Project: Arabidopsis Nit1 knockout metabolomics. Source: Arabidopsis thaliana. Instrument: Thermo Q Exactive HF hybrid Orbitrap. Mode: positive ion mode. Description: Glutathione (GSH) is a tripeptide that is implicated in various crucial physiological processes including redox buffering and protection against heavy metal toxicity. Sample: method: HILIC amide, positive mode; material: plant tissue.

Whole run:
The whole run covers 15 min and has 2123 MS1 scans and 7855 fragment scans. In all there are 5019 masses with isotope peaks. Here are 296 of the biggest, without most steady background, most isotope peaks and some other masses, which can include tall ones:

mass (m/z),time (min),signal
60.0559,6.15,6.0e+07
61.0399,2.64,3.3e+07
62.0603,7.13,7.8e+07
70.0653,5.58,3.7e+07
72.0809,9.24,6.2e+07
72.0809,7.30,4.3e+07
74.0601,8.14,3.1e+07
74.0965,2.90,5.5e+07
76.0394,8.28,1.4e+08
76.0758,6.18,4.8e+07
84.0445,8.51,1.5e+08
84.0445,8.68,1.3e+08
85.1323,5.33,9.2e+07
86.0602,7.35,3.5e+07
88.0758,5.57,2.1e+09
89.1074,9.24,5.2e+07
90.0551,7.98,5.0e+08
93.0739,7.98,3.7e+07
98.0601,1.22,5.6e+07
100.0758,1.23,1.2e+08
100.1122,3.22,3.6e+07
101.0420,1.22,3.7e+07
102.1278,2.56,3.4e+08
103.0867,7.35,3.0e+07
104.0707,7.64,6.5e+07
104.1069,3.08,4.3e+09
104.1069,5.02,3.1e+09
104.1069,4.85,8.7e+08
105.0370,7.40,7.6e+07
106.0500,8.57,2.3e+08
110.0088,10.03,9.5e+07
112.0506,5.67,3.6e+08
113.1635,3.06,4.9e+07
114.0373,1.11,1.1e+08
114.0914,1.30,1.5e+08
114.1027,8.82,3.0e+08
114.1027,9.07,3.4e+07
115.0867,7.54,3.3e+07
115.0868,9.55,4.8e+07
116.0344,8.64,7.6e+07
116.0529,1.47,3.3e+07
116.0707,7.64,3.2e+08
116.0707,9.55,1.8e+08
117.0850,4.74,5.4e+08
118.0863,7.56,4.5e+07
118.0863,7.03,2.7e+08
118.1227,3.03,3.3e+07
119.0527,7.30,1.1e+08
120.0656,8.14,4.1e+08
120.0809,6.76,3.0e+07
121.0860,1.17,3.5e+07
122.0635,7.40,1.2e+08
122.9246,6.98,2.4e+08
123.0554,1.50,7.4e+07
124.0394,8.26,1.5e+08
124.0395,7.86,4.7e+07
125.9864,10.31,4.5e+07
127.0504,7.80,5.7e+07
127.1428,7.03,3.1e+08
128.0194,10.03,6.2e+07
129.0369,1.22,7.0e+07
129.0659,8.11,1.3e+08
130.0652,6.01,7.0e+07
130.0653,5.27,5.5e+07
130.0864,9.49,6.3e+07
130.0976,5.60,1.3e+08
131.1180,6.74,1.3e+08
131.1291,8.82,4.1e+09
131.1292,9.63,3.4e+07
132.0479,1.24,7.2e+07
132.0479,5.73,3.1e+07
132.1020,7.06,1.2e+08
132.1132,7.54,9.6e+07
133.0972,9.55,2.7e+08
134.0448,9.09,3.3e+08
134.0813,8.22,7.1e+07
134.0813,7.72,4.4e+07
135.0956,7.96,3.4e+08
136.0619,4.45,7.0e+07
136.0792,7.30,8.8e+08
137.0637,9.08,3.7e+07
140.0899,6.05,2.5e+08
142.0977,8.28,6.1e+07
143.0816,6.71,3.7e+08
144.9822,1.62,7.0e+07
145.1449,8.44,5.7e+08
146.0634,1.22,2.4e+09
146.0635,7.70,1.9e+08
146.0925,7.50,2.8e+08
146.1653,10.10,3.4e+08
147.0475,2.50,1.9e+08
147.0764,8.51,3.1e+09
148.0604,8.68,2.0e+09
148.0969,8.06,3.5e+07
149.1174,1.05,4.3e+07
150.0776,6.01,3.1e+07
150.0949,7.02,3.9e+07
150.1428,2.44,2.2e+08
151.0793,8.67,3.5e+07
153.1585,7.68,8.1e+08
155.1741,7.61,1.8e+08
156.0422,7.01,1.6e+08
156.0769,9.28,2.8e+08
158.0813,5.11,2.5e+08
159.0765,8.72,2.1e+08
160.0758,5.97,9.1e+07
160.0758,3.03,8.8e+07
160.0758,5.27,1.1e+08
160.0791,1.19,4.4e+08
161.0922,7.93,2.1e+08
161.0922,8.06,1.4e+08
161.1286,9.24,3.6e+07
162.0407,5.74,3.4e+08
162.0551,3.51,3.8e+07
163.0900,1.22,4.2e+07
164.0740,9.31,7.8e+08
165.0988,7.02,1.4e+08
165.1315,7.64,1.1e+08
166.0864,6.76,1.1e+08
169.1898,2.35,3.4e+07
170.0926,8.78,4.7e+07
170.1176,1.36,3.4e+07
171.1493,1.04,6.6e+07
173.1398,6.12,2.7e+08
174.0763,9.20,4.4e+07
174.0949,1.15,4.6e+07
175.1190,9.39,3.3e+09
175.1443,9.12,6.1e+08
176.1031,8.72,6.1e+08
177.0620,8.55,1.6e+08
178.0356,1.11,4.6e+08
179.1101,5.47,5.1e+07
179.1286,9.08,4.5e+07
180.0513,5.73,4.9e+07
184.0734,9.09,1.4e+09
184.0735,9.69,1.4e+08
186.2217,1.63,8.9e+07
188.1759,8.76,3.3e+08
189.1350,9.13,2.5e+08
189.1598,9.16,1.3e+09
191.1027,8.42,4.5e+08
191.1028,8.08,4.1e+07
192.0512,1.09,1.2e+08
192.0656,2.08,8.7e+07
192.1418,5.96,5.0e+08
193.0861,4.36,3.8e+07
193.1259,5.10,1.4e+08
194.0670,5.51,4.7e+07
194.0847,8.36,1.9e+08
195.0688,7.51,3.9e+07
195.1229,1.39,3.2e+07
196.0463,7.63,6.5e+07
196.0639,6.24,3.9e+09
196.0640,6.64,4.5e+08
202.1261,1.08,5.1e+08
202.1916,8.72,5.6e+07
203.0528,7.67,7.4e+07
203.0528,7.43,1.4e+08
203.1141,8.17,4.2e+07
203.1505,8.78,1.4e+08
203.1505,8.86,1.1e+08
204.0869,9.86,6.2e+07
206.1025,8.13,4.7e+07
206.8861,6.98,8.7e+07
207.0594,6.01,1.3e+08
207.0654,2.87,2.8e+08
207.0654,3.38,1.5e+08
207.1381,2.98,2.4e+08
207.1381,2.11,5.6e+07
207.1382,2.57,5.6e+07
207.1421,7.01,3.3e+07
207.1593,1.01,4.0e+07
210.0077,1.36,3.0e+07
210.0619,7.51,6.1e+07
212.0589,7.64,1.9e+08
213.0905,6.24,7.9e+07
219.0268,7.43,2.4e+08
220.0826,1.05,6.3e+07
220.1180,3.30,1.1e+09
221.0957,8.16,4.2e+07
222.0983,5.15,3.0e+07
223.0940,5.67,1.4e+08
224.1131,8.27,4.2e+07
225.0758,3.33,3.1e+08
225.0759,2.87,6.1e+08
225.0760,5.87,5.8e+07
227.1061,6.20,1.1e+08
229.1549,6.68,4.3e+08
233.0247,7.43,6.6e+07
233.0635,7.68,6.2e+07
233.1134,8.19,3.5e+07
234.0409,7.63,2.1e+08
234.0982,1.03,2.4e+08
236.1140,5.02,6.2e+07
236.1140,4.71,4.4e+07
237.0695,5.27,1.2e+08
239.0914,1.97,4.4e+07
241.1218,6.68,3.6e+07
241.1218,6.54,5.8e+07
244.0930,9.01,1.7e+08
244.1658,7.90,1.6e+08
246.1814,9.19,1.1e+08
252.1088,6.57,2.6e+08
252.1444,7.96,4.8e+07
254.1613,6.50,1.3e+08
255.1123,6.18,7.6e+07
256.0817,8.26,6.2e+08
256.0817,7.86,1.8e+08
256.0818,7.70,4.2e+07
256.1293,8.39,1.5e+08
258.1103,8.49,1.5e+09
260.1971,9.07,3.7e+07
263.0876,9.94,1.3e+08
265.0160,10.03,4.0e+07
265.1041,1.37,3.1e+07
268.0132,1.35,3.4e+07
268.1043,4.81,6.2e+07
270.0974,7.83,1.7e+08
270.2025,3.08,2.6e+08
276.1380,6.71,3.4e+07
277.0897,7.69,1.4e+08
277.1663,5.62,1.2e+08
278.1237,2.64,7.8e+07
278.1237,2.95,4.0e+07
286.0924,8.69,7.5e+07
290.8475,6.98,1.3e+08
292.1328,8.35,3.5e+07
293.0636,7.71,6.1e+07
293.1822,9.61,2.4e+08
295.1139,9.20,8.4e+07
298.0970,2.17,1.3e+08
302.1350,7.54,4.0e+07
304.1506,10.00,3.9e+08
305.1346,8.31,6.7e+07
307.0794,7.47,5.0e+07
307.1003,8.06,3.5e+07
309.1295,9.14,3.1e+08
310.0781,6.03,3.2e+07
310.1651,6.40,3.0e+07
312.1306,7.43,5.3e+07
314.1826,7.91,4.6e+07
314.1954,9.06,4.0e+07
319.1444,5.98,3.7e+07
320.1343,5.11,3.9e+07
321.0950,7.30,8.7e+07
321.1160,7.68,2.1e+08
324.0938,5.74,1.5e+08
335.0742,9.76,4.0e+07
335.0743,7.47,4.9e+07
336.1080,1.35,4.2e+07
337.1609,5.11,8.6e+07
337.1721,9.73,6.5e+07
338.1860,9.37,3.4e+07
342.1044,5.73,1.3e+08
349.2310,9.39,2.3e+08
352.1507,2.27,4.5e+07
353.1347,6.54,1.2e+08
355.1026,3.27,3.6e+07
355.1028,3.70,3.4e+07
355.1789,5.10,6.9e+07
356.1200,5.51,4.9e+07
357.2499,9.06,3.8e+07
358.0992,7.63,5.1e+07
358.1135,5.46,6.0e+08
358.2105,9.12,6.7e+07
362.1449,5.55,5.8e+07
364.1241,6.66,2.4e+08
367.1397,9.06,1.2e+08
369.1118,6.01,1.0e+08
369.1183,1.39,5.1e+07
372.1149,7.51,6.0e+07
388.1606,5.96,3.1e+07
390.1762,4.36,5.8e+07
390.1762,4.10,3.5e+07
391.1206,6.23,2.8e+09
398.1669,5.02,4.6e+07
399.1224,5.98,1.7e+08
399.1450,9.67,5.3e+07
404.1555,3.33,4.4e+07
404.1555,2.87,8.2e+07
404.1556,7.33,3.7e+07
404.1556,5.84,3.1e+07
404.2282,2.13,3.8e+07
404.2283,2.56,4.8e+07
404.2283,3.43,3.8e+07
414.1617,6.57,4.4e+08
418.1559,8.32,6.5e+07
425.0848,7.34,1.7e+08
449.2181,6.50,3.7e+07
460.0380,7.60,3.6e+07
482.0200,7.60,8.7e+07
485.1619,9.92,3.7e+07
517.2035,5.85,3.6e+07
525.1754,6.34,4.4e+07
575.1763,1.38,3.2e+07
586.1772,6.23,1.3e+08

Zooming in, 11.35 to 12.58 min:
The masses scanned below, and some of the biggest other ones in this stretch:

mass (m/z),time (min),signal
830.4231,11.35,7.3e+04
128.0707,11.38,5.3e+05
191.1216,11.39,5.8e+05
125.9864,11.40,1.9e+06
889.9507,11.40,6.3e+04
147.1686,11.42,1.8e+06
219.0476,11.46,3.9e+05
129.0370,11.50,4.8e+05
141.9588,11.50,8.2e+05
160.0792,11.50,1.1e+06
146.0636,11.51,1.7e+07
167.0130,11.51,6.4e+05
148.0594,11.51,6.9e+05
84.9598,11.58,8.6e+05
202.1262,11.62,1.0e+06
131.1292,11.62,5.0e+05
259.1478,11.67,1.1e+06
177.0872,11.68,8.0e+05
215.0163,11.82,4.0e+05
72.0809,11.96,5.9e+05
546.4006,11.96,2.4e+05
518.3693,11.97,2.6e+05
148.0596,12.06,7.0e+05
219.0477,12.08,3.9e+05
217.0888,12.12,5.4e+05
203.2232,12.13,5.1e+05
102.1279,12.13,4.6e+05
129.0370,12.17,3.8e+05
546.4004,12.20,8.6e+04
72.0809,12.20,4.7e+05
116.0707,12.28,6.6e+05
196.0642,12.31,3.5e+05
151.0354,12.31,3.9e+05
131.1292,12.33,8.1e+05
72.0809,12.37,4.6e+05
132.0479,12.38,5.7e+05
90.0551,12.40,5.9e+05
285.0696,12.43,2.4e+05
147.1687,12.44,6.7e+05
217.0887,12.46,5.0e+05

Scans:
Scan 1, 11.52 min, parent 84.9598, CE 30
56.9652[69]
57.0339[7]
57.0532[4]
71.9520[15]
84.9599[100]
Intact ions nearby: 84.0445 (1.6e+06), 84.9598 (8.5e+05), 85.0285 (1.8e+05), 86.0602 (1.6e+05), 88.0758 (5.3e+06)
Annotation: Reads as inorganic or metal-containing ion. Confidence 0.80.

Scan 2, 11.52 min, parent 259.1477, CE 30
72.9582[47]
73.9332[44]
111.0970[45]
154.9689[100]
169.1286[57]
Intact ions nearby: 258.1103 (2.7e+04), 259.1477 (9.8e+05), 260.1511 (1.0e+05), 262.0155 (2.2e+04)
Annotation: Reads as inorganic or metal-containing ion. This scan alone may not settle the call. Confidence 0.78.

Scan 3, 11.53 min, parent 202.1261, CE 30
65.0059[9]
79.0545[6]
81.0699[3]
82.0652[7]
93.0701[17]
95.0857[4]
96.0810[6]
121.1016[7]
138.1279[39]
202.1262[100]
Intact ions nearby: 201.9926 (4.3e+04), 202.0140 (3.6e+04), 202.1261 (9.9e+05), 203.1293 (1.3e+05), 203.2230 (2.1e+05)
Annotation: [M+H]+ of C10H19NOS, probably 9-methanesulfinylnonanenitrile, C[S+]([O-])CCCCCCCCC#N. Confidence 0.82. Likely class: Sulfoxides.
Structure candidates for C10H19NOS [M+H]+, most likely first:
82% 9-methanesulfinylnonanenitrile, C[S+]([O-])CCCCCCCCC#N
18% none of these
Assigned peaks:
65.0059: CH5OS+
79.0545: C6H7+
81.0699: C6H9+
82.0652: C5H8N+
93.0701: C7H9+
95.0857: C7H11+
96.0810: C6H10N+
121.1016: C9H13+
138.1279: C9H16N+
202.1262: C10H20NOS+ precursor

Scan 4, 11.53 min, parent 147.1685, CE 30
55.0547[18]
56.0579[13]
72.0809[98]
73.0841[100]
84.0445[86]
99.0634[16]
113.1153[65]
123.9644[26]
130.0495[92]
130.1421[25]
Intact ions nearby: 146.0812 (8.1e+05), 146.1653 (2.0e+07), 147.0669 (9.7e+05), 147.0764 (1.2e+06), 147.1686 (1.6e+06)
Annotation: Composition C7H20N3+; not identified further. What was isolated is the M+1 isotope of that ion. The spectrum may be mixed.

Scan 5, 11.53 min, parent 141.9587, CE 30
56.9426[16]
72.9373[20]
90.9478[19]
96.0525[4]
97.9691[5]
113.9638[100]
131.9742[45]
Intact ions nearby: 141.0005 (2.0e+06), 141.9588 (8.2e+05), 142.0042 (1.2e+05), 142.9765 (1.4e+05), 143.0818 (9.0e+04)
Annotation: Reads as inorganic or metal-containing ion. Confidence 0.80.

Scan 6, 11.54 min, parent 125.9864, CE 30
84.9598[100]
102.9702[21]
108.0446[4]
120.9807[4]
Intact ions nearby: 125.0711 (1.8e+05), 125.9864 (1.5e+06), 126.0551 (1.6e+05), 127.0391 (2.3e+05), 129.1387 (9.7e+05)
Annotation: Likely calcium adduct ion: CaC3H4NO2+. Confidence 0.65.

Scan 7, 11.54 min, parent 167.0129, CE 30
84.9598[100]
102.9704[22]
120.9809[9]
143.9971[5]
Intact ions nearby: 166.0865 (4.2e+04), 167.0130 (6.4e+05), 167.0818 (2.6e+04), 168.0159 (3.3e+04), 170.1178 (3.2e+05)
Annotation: Likely calcium adduct ion: CaC5H7N2O2+. Confidence 0.83.

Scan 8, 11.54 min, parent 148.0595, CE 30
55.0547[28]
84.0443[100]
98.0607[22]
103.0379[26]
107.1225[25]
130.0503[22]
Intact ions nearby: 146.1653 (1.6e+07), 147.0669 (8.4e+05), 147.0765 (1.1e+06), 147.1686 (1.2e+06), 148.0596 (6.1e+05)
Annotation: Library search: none. No formula scored well. Neutral losses: CH3NO to 103.0379, CH2O2 + H2O to 84.0443. Low-mass fragments fit 130.0503 C5H8NO3+, 84.0443 C4H6NO+. Commonly read as 84.0443 (glutamate or glutamine fragment), though other structures fit.

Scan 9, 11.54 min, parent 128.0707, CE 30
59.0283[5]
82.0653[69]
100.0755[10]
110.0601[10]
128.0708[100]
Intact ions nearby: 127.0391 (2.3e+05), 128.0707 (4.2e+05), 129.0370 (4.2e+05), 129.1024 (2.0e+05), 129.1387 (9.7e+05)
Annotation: Ion C6H10NO2+, likely [M+H]+ of C6H9NO2; structure open. Confidence 0.78.
Assigned peaks:
82.0653: C5H8N+
100.0755: C5H10NO+
110.0601: C6H8NO+
128.0708: C6H10NO2+ precursor

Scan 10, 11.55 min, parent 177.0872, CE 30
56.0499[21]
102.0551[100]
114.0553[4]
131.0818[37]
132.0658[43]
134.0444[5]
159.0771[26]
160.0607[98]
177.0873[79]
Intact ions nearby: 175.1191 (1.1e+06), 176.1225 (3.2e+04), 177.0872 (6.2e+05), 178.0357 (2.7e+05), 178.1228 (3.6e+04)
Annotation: [M+H]+ of C6H12N2O4, probably 2-[2-aminoethyl(carboxymethyl)amino]acetic acid, NCCN(CC(=O)O)CC(=O)O. Confidence 0.71. Likely class: Carboxylic acids and derivatives.
Structure candidates for C6H12N2O4 [M+H]+, most likely first:
71% 2-[2-aminoethyl(carboxymethyl)amino]acetic acid, NCCN(CC(=O)O)CC(=O)O
4% Ethylenediaminediacetic acid, O=C(O)CNCCNCC(=O)O
25% none of these
Assigned peaks:
56.0499: C3H6N+
102.0551: C4H8NO2+
114.0553: C5H8NO2+
131.0818: C5H11N2O2+
132.0658: C5H10NO3+
134.0444: C4H8NO4+
159.0771: C6H11N2O3+
160.0607: C6H10NO4+
177.0873: C6H13N2O4+ precursor

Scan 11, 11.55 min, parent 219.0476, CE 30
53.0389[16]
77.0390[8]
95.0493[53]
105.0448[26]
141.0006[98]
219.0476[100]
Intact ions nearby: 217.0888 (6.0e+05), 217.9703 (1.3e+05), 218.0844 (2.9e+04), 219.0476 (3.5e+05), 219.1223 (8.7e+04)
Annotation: [M+H]+ of C12H10O2S, probably Diphenylsulfone, O=S(=O)(c1ccccc1)c1ccccc1. Confidence 0.90. Likely class: Benzene and substituted derivatives.
Structure candidates for C12H10O2S [M+H]+, most likely first:
90% Diphenylsulfone, O=S(=O)(c1ccccc1)c1ccccc1
10% none of these
Assigned peaks:
53.0389: C4H5+
77.0390: C6H5+ phenyl
95.0493: C6H7O+
141.0006: C6H5O2S+
219.0476: C12H11O2S+ precursor

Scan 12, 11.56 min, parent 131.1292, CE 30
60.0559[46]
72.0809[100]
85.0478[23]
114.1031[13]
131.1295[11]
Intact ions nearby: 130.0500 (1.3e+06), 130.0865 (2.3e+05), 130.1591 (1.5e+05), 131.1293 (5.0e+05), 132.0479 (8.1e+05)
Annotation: Likely Agmatine, N=C(N)NCCCCN or a close isomer (C5H14N4, [M+H]+). Confidence 0.86. Likely class: Organonitrogen compounds.
Structure candidates for C5H14N4 [M+H]+, most likely first:
47% Agmatine, N=C(N)NCCCCN
53% none of these
Assigned peaks:
72.0809: C4H10N+
114.1031: C5H12N3+
131.1295: C5H15N4+ precursor

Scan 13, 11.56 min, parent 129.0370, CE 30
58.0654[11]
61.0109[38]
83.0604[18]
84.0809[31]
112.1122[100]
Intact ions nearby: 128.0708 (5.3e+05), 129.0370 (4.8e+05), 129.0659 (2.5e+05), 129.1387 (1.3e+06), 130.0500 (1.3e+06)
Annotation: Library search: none. No formula scored well. Low-mass fragments fit 83.0604 C4H7N2+. The spectrum may be mixed.

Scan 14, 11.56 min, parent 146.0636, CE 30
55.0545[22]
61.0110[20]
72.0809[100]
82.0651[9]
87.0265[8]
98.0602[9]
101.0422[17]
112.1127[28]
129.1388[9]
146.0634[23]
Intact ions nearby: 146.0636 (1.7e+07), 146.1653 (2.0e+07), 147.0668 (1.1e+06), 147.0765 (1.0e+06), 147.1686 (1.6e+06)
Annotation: Ion C6H12NOS+, likely [M+H]+ of C6H11NOS; structure open. Confidence 0.81. Likely class: Sulfoxides. The spectrum may be mixed.
Structure candidates for C6H11NOS [M+H]+, most likely first:
53% 5-methylsulfinylpentyl nitrile, C[S+]([O-])CCCCC#N
47% none of these
Assigned peaks:
55.0545: C4H7+
61.0110: C2H5S+
72.0809: C4H10N+
82.0651: C5H8N+
87.0265: C4H7S+
98.0602: C5H8NO+
101.0422: C5H9S+
146.0634: C6H12NOS+ precursor

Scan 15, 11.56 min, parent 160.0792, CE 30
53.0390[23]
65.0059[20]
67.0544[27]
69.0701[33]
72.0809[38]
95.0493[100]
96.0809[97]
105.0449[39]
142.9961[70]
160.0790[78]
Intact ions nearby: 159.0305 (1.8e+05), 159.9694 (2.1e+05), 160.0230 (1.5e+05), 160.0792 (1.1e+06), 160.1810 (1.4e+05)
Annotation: [M+H]+ of C7H13NOS; best candidate, uncertain: 6-methylsulfinylhexanenitrile, C[S+]([O-])CCCCCC#N. Confidence 0.51.
Structure candidates for C7H13NOS [M+H]+, most likely first:
51% 6-methylsulfinylhexanenitrile, C[S+]([O-])CCCCCC#N
7% 6-(methylthio)hexanenitrile oxide, CSCCCCCC#[N+][O-]
42% none of these
Assigned peaks:
53.0390: C4H5+
65.0059: CH5OS+
67.0544: C5H7+
69.0701: C5H9+
72.0809: C4H10N+
95.0493: C6H7O+
96.0809: C6H10N+
160.0790: C7H14NOS+ precursor

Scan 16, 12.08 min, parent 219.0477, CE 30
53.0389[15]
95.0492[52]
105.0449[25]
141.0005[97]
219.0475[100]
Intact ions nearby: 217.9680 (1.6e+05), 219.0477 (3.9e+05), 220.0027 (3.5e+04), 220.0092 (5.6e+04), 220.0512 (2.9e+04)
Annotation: [M+H]+ of C12H10O2S, probably Diphenylsulfone, O=S(=O)(c1ccccc1)c1ccccc1. Confidence 0.90. Likely class: Benzene and substituted derivatives.
Structure candidates for C12H10O2S [M+H]+, most likely first:
90% Diphenylsulfone, O=S(=O)(c1ccccc1)c1ccccc1
10% none of these
Assigned peaks:
53.0389: C4H5+
95.0492: C6H7O+
141.0005: C6H5O2S+
219.0475: C12H11O2S+ precursor

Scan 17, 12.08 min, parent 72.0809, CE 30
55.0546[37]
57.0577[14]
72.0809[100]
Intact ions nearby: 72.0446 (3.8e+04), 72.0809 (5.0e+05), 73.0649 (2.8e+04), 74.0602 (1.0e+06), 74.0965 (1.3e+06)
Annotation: Composition C4H10N+; not identified further. May be an in-source fragment. Confidence 1.00.
Assigned peaks:
55.0546: C4H7+
72.0809: C4H10N+ precursor

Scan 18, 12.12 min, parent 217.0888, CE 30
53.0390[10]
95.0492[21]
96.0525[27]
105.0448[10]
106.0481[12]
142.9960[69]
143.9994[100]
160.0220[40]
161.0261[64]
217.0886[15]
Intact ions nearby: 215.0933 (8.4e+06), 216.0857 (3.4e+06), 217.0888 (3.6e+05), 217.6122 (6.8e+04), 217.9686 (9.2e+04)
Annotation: Likely magnesium adduct ion: MgC4H16N3O4Na+. Confidence 0.55.

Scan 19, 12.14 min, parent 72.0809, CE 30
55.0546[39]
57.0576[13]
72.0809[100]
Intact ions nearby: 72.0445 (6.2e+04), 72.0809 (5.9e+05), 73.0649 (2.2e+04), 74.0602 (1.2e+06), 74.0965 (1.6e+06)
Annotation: Composition C4H10N+; not identified further. May be an in-source fragment. Confidence 1.00.
Assigned peaks:
55.0546: C4H7+
72.0809: C4H10N+ precursor

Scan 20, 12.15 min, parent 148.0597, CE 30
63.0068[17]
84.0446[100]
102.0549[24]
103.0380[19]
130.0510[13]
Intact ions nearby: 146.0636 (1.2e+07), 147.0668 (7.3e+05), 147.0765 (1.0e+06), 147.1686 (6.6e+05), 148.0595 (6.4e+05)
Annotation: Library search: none. No formula scored well. Neutral losses: CH3NO to 103.0380, CH2O2 to 102.0549, CH2O2 + H2O to 84.0446. Low-mass fragments fit 102.0549 C4H8NO2+, 84.0446 C4H6NO+. Commonly read as 84.0446 (glutamate or glutamine fragment), though other structures fit.

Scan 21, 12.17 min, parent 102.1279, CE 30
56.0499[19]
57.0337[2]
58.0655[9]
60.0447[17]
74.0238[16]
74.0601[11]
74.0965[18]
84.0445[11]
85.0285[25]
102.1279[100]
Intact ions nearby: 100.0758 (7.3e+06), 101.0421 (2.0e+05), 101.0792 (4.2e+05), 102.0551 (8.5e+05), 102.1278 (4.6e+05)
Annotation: Composition C6H16N+; not identified further. The spectrum may be mixed.

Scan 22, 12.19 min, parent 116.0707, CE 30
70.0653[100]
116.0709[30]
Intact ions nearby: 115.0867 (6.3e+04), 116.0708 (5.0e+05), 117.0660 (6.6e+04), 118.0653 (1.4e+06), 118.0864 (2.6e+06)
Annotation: Ion C5H10NO2+, likely [M+H]+ of C5H9NO2; structure open. Confidence 0.73. Likely class: Carboxylic acids and derivatives. This scan alone may not settle the call.
Structure candidates for C5H9NO2 [M+H]+, most likely first:
32% Proline, O=C(O)C1CCCN1
68% none of these
Assigned peaks:
70.0653: C4H8N+
116.0709: C5H10NO2+ precursor

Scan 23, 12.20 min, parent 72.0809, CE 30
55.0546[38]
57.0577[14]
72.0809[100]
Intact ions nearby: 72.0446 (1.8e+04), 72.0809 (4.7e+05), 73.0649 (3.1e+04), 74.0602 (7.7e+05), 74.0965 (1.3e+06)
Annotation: Composition C4H10N+; not identified further. May be an in-source fragment. Confidence 1.00.
Assigned peaks:
55.0546: C4H7+
72.0809: C4H10N+ precursor

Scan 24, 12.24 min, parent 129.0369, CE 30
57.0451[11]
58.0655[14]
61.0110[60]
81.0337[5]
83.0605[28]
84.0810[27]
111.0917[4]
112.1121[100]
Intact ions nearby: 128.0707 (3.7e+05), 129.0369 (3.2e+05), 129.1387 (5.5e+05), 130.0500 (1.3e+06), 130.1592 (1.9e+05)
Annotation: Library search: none. No formula scored well. Low-mass fragments fit 83.0605 C4H7N2+, 57.0451 C2H5N2+. The spectrum may be mixed.

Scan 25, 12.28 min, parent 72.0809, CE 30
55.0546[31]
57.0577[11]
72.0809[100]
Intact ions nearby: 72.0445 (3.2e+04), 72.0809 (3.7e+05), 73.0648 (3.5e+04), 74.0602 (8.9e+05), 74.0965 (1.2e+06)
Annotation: Composition C4H10N+; not identified further. May be an in-source fragment. Confidence 1.00.
Assigned peaks:
55.0546: C4H7+
72.0809: C4H10N+ precursor

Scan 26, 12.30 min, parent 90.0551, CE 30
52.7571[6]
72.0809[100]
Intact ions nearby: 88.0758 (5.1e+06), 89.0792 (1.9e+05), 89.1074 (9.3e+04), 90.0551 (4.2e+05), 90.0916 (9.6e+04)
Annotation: Composition C3H8NO2+; not identified further. This scan alone may not settle the call. Much of the strong signal is not assigned to this ion.

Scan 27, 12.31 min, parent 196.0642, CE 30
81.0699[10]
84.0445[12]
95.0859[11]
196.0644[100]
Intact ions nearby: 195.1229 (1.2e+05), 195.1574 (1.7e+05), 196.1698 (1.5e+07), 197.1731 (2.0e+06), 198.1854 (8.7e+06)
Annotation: [M+H]+ of C6H13NO4S, probably MES, O=S(=O)(O)CCN1CCOCC1. This scan alone may not settle the call. Confidence 0.88. The spectrum may be mixed.
Structure candidates for C6H13NO4S [M+H]+, most likely first:
88% MES, O=S(=O)(O)CCN1CCOCC1
12% none of these
Assigned peaks:
81.0699: C6H9+
84.0445: C4H6NO+
196.0644: C6H14NO4S+ precursor

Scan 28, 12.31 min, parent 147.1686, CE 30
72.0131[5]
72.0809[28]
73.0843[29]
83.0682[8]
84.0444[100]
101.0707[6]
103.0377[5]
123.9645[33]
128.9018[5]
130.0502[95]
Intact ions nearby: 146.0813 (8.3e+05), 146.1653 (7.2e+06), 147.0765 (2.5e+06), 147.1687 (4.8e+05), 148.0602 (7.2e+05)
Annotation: Composition C7H20N3+; not identified further. What was isolated is the M+1 isotope of that ion. The spectrum may be mixed.

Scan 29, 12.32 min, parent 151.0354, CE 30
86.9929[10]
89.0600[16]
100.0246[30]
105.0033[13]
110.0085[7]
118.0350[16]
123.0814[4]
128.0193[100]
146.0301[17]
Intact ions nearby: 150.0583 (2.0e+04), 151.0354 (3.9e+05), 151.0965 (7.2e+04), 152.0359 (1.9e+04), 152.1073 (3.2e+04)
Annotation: Likely magnesium adduct ion: MgC5H7N2O2+. Confidence 0.79.

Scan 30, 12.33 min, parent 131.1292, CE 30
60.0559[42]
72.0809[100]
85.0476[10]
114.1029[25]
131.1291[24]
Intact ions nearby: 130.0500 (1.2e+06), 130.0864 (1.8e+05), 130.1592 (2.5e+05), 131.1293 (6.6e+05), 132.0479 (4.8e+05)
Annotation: Likely Agmatine, N=C(N)NCCCCN or a close isomer (C5H14N4, [M+H]+). Confidence 0.87. Likely class: Organonitrogen compounds.
Structure candidates for C5H14N4 [M+H]+, most likely first:
47% Agmatine, N=C(N)NCCCCN
53% none of these
Assigned peaks:
72.0809: C4H10N+
114.1029: C5H12N3+
131.1291: C5H15N4+ precursor

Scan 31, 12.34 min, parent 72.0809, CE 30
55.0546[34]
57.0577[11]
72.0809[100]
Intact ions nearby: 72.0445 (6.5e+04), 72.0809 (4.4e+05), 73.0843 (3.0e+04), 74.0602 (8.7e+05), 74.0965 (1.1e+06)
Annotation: Composition C4H10N+; not identified further. May be an in-source fragment. Confidence 1.00.
Assigned peaks:
55.0546: C4H7+
72.0809: C4H10N+ precursor

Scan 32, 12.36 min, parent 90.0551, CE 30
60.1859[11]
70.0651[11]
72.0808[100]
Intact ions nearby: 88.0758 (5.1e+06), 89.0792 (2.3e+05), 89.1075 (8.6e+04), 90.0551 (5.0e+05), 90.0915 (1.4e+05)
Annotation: Composition C3H8NO2+; not identified further. Much of the strong signal is not assigned to this ion.

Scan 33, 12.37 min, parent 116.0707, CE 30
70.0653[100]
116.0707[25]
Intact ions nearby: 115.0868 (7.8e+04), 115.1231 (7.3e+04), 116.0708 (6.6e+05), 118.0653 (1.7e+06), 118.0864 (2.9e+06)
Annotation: Ion C5H10NO2+, likely [M+H]+ of C5H9NO2; structure open. Confidence 0.73. Likely class: Carboxylic acids and derivatives. This scan alone may not settle the call.
Structure candidates for C5H9NO2 [M+H]+, most likely first:
32% Proline, O=C(O)C1CCCN1
68% none of these
Assigned peaks:
70.0653: C4H8N+
116.0707: C5H10NO2+ precursor

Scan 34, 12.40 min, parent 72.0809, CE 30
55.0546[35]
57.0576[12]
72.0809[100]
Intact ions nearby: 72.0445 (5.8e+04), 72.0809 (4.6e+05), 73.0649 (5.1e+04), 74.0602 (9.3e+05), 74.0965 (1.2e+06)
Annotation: Composition C4H10N+; not identified further. May be an in-source fragment. Confidence 1.00.
Assigned peaks:
55.0546: C4H7+
72.0809: C4H10N+ precursor

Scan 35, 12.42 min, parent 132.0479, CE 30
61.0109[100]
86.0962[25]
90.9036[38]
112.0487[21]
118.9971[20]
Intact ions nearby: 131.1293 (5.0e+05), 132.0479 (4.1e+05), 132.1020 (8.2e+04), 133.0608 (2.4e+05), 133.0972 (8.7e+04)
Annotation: Composition C5H10NOS+; not identified further.

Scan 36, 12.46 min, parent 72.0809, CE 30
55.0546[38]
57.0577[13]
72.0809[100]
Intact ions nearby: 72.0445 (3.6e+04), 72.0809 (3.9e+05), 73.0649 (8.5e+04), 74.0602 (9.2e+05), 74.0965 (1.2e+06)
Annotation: Best ion formula, uncertain: C4H10N+. May be an in-source fragment. Confidence 0.87.
Assigned peaks:
55.0546: C4H7+
72.0809: C4H10N+ precursor

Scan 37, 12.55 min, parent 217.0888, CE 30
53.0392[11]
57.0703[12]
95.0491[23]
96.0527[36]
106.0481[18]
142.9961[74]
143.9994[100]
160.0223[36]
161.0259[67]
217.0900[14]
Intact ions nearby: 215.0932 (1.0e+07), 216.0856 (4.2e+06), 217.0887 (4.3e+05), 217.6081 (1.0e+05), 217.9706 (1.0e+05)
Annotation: Likely magnesium adduct ion: MgC4H16N3O4Na+. Confidence 0.55.

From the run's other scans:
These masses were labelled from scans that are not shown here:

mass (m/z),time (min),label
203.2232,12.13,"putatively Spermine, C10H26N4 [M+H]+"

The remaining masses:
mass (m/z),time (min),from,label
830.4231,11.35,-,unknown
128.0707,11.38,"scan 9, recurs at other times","probably C6H9NO2 [M+H]+ (perhaps background, or a peak's tail)"
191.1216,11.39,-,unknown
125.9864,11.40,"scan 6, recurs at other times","probably a calcium adduct ion (perhaps background, or a peak's tail)"
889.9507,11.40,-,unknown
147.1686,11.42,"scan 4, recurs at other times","perhaps an isotope peak of C7H20N3+ (perhaps background, or a peak's tail)"
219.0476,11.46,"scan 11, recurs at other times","likely Diphenylsulfone, C12H10O2S [M+H]+, usually a lab contaminant (perhaps background, or a peak's tail)"
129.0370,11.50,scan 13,unknown
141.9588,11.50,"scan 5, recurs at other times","probably an inorganic or metal-containing ion (perhaps background, or a peak's tail)"
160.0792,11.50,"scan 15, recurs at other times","tentatively 6-methylsulfinylhexanenitrile, C7H13NOS [M+H]+ (perhaps background, or a peak's tail)"
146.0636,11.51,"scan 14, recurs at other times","probably C6H11NOS [M+H]+ (the spectrum may be mixed) (perhaps background, or a peak's tail)"
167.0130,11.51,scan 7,probably a calcium adduct ion
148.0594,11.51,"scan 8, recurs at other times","unknown (perhaps background, or a peak's tail)"
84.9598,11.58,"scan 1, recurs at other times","probably an inorganic or metal-containing ion (perhaps background, or a peak's tail)"
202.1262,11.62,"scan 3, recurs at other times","likely 9-methanesulfinylnonanenitrile, C10H19NOS [M+H]+ (perhaps background, or a peak's tail)"
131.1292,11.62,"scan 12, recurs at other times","likely Agmatine or an isomer, C5H14N4 [M+H]+ (perhaps background, or a peak's tail)"
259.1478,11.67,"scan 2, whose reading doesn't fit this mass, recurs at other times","unknown (perhaps background, or a peak's tail)"
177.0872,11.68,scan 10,"likely 2-[2-aminoethyl(carboxymethyl)amino]acetic acid, C6H12N2O4 [M+H]+, usually a lab contaminant"
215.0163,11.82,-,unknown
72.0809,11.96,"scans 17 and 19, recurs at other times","C4H10N+ (perhaps background, or a peak's tail)"
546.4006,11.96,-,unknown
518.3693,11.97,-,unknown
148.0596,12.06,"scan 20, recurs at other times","unknown (perhaps background, or a peak's tail)"
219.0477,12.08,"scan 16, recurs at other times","likely Diphenylsulfone, C12H10O2S [M+H]+, usually a lab contaminant (perhaps background, or a peak's tail)"
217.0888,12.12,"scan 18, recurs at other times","probably a magnesium adduct ion (perhaps background, or a peak's tail)"
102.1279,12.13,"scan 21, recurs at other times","probably C6H16N+ (the spectrum may be mixed) (perhaps background, or a peak's tail)"
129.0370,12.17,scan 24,unknown
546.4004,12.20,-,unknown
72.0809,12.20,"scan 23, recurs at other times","C4H10N+ (perhaps background, or a peak's tail)"
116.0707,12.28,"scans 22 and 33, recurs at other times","probably C5H9NO2 [M+H]+ (perhaps background, or a peak's tail)"
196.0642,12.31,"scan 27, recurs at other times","likely MES, C6H13NO4S [M+H]+ (the spectrum may be mixed), usually a lab contaminant (perhaps background, or a peak's tail)"
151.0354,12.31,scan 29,probably a magnesium adduct ion
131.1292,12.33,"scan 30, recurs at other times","likely Agmatine or an isomer, C5H14N4 [M+H]+ (perhaps background, or a peak's tail)"
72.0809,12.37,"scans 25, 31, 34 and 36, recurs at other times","C4H10N+ (perhaps background, or a peak's tail)"
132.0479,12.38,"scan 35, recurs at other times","probably C5H10NOS+ (perhaps background, or a peak's tail)"
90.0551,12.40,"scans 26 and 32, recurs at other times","probably C3H8NO2+ (the spectrum may be mixed) (perhaps background, or a peak's tail)"
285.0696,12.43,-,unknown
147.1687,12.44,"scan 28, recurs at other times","perhaps an isotope peak of C7H20N3+ (perhaps background, or a peak's tail)"
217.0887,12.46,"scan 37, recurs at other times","probably a magnesium adduct ion (perhaps background, or a peak's tail)"